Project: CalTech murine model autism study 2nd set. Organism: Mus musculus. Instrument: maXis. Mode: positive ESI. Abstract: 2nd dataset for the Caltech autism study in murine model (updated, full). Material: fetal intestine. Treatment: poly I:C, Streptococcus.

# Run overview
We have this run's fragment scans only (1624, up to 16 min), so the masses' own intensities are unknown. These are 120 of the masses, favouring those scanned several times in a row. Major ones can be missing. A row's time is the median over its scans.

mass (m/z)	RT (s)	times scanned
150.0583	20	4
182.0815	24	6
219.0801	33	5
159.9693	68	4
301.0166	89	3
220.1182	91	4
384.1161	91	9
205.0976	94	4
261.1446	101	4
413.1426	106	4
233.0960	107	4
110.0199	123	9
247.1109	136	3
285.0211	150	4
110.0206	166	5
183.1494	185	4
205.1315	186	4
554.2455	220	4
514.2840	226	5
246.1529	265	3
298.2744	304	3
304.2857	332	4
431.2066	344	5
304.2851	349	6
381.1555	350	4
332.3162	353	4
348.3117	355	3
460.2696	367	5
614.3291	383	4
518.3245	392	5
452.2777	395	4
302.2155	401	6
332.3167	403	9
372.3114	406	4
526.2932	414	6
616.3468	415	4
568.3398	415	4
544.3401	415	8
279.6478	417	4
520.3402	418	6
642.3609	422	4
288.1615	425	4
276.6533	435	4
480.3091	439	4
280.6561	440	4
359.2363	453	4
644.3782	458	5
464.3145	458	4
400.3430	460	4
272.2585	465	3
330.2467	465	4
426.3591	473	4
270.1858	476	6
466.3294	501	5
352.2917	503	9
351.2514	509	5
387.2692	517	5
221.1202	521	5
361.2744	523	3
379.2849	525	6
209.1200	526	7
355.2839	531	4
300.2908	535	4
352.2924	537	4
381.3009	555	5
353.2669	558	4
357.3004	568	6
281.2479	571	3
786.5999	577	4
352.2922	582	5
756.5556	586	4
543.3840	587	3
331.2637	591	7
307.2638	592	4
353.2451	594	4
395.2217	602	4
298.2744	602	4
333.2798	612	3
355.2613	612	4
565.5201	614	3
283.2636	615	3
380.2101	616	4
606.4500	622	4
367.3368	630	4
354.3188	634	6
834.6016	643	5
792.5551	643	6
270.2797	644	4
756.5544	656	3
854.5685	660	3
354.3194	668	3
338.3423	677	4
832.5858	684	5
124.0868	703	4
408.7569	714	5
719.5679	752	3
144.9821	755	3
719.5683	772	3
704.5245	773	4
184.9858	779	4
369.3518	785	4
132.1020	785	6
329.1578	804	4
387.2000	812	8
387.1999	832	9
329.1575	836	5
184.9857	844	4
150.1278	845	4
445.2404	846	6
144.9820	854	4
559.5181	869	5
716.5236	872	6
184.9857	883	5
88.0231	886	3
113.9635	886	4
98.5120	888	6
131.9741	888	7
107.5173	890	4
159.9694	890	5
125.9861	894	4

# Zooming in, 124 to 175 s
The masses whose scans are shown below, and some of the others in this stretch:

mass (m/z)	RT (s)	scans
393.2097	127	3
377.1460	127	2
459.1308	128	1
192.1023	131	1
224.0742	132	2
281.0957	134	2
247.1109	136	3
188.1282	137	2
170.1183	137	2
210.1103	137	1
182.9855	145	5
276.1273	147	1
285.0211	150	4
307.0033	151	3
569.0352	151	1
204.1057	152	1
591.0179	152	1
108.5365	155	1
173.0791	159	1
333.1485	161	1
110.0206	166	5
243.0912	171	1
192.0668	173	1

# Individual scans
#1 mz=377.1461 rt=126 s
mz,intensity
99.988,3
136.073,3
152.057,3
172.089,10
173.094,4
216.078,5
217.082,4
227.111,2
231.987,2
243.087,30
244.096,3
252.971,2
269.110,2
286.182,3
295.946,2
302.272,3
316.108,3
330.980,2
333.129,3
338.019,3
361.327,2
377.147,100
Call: Tentatively Riboflavin, Cc1cc2nc3c(=O)[nH]c(=O)nc-3n(CC(O)C(O)C(O)CO)c2cc1C (C17H20N4O6, [M+H]+). Likely class: Pteridines and derivatives.
Peaks:
- 216.078 C13H12O3+•
- 217.082 C8H13N2O5+
- 377.147 C17H21N4O6+ precursor
Possible structures for C17H20N4O6 [M+H]+ (probability):
- Riboflavin, Cc1cc2nc3c(=O)[nH]c(=O)nc-3n(CC(O)C(O)C(O)CO)c2cc1C (56%)
- Cc1ccc2c(nc3c(=O)[nH]c(=O)nc-3n2CC(O)C(O)C(O)CO)c1C (8%)
- none of these (36%)

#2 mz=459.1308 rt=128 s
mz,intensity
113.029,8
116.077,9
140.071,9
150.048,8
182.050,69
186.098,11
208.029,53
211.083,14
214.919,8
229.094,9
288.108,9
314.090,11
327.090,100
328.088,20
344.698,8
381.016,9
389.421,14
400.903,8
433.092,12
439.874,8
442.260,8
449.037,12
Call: Tentatively CSc1nc(NC(=O)NC(C(=O)O)C(C)O)c2ncn(C3OC(CO)C(O)C3O)c2n1 (C16H22N6O8S, [M+H]+).
Peaks:
- 140.071 C7H10NO2+
- 182.050 C6H8N5S+
- 186.098 C6H12N5O2+
- 208.029 C7H6N5OS+
- 211.083 C8H11N4O3+
- 229.094 C8H13N4O4+
- 328.088 C11H14N5O7+
Possible structures for C16H22N6O8S [M+H]+ (probability):
- CSc1nc(NC(=O)NC(C(=O)O)C(C)O)c2ncn(C3OC(CO)C(O)C3O)c2n1 (50%)
- none of these (50%)

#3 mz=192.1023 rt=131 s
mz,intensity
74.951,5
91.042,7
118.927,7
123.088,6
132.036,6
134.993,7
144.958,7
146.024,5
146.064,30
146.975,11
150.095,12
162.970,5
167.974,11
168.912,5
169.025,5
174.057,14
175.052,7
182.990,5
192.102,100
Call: Ion formula probably C11H14NO2+. Another ion of the same compound would help confirm this.

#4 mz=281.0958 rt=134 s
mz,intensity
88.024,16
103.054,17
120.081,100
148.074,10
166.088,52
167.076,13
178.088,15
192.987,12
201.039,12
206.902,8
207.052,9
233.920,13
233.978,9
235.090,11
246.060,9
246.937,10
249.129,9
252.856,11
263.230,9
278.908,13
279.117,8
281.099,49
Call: Ion formula probably C13H17N2O3S+.

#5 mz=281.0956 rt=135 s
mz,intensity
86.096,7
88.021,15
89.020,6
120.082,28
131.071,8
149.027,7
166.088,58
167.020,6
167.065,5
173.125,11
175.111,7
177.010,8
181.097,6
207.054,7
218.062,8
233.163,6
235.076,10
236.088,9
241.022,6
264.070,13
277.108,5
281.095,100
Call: Low-mass fragments fit 86.096 C5H12N+.

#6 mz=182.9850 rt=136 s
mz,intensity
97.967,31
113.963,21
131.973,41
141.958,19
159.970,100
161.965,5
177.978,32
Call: Reads as inorganic or metal-containing ion.

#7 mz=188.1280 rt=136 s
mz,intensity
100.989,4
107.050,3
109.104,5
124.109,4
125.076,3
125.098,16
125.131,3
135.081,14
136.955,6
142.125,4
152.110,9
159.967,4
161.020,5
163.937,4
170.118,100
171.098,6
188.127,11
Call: Likely formula C9H17NO3 ([M+H]+, ion C9H18NO3+). This scan alone may not settle the call.
Peaks:
- 170.118 C9H16NO2+ (H2O lost)
- 188.127 C9H18NO3+ precursor

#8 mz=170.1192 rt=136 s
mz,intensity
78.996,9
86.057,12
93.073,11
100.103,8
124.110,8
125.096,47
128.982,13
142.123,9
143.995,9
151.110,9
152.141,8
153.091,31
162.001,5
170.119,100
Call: Precursor loses NH3 to 153.091. Low-mass fragments fit 153.091 C9H13O2+, 142.123 C8H16NO+.

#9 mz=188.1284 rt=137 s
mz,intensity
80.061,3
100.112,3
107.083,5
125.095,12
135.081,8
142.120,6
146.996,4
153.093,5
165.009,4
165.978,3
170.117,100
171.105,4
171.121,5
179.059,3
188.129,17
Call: Likely formula C9H17NO3 ([M+H]+, ion C9H18NO3+). This scan alone may not settle the call.
Peaks:
- 125.095 C8H13O+ (CH5NO2 lost)
- 135.081 C9H11O+ (2 H2O + NH3 lost)
- 170.117 C9H16NO2+ (H2O lost)
- 188.129 C9H18NO3+ precursor

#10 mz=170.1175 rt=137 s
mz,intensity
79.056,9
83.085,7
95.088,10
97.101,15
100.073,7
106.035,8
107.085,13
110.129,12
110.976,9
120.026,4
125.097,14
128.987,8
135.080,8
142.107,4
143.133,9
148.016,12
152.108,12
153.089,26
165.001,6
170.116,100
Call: Ion formula probably C9H16NO2+.

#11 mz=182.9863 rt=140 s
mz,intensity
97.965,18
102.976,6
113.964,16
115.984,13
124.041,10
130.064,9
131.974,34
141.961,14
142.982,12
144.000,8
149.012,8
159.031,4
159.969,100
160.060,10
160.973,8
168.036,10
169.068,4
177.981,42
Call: Reads as inorganic or metal-containing ion.

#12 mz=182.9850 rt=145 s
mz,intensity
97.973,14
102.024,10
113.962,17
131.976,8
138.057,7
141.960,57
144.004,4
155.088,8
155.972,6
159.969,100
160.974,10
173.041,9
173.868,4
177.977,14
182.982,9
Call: Reads as inorganic or metal-containing ion.

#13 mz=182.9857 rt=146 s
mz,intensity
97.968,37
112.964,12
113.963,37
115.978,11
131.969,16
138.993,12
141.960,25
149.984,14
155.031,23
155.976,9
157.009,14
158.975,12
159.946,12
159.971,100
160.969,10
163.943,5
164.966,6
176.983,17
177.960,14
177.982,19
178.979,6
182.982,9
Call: Reads as inorganic or metal-containing ion.

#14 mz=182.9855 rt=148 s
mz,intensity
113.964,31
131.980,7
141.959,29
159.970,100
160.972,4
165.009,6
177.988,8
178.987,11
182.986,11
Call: Reads as inorganic or metal-containing ion.

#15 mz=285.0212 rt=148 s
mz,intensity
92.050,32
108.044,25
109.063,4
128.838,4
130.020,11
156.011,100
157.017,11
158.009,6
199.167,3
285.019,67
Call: Ion formula C10H10ClN4O2S+; adduct and structure open. Likely class: Benzene and substituted derivatives.
Peaks:
- 92.050 C6H6N+
- 108.044 C6H6NO+
- 156.011 C6H6NO2S+
- 285.019 C10H10ClN4O2S+ precursor

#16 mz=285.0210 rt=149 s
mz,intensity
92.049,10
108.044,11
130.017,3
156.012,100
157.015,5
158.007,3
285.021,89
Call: Tentatively Sulfachloropyridazine, Nc1ccc(S(=O)(=O)Nc2ccc(Cl)nn2)cc1 (C10H9ClN4O2S, [M+H]+). Likely class: Benzene and substituted derivatives.
Peaks:
- 92.049 C6H6N+
- 108.044 C6H6NO+
- 156.012 C6H6NO2S+
- 285.021 C10H10ClN4O2S+ precursor
Possible structures for C10H9ClN4O2S [M+H]+ (probability):
- Sulfachloropyridazine, Nc1ccc(S(=O)(=O)Nc2ccc(Cl)nn2)cc1 (65%)
- Sulfaclozine, Nc1ccc(S(=O)(=O)Nc2cncc(Cl)n2)cc1 (4%)
- none of these (31%)

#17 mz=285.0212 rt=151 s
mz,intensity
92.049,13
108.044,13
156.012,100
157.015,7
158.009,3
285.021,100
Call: Neutral formula C10H9ClN4O2S ([M+H]+); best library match Sulfachloropyridazine, SMILES Nc1ccc(S(=O)(=O)Nc2ccc(Cl)nn2)cc1. Could also be Sulfaclozine (Nc1ccc(S(=O)(=O)Nc2cncc(Cl)n2)cc1).
Peaks:
- 92.049 C6H6N+
- 108.044 C6H6NO+
- 156.012 C6H6NO2S+
- 285.021 C10H10ClN4O2S+ precursor

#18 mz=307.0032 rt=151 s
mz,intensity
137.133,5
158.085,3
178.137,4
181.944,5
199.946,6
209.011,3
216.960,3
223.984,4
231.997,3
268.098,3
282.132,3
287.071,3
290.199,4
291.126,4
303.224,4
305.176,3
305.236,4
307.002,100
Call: Comes out with scan 17, and together they fit one molecule, C10H9ClN4O2S, as [M+H]+ there and [M+Na]+ here. The ion is then C10H9ClN4NaO2S+.

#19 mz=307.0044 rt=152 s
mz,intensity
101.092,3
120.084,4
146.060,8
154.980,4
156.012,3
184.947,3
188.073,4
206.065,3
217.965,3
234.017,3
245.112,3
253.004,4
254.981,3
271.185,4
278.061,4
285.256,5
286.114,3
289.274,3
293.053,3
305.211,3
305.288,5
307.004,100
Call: Elutes with scan 17, and the two masses fit one molecule, C10H9ClN4O2S, as [M+H]+ there and [M+Na]+ here. That would make the ion C10H9ClN4NaO2S+.

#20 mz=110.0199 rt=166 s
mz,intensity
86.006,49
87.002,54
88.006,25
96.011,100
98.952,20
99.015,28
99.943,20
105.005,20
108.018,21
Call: Reads as inorganic or metal-containing ion. This scan alone may not settle the call.

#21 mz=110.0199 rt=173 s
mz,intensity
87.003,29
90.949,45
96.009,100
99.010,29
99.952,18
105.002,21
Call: Reads as inorganic or metal-containing ion. This scan alone may not settle the call.

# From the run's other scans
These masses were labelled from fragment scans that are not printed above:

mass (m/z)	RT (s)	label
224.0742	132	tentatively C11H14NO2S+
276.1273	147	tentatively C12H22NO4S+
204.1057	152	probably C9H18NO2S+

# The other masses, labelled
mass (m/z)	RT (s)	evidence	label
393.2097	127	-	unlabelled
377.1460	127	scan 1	tentatively Riboflavin, C17H20N4O6 [M+H]+
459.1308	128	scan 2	tentatively CSc1nc(NC(=O)NC(C(=O)O)C(C)O)c2ncn(C3OC(CO)C(O)C3O)c2n1, C16H22N6O8S [M+H]+
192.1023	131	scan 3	tentatively C11H14NO2+
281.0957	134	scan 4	tentatively C13H17N2O3S+
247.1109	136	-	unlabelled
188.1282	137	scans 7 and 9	probably C9H17NO3 [M+H]+
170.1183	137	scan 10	tentatively C9H16NO2+
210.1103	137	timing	probably [M+Na]+ of the molecule that gives 188.1282 (C9H17NO3)
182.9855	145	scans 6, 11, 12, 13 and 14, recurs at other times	probably an inorganic or metal-containing ion (perhaps background, or a peak's tail)
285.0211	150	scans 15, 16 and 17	putatively Sulfachloropyridazine or an isomer, C10H9ClN4O2S [M+H]+, often an added standard
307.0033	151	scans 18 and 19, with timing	probably [M+Na]+ of the molecule that gives 285.0211 (putatively Sulfachloropyridazine or an isomer), often an added standard
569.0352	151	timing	probably [2M+H]+ of the molecule that gives 285.0211 (putatively Sulfachloropyridazine or an isomer), often an added standard
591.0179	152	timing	probably [2M+Na]+ of the molecule that gives 285.0211 (putatively Sulfachloropyridazine or an isomer), often an added standard
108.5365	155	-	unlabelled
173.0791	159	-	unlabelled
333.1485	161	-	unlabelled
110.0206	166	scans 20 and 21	probably an inorganic or metal-containing ion
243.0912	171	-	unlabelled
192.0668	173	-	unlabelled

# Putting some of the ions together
- At 137 s, 2 masses probably come from one molecule, C9H17NO3: 188.1282 [M+H]+ and 210.1103 [M+Na]+.
- At 150 s, 4 masses probably come from one molecule, putatively Sulfachloropyridazine or an isomer (C10H9ClN4O2S), often an added standard: 285.0211 [M+H]+, 307.0033 [M+Na]+, 569.0352 [2M+H]+ and 591.0179 [2M+Na]+.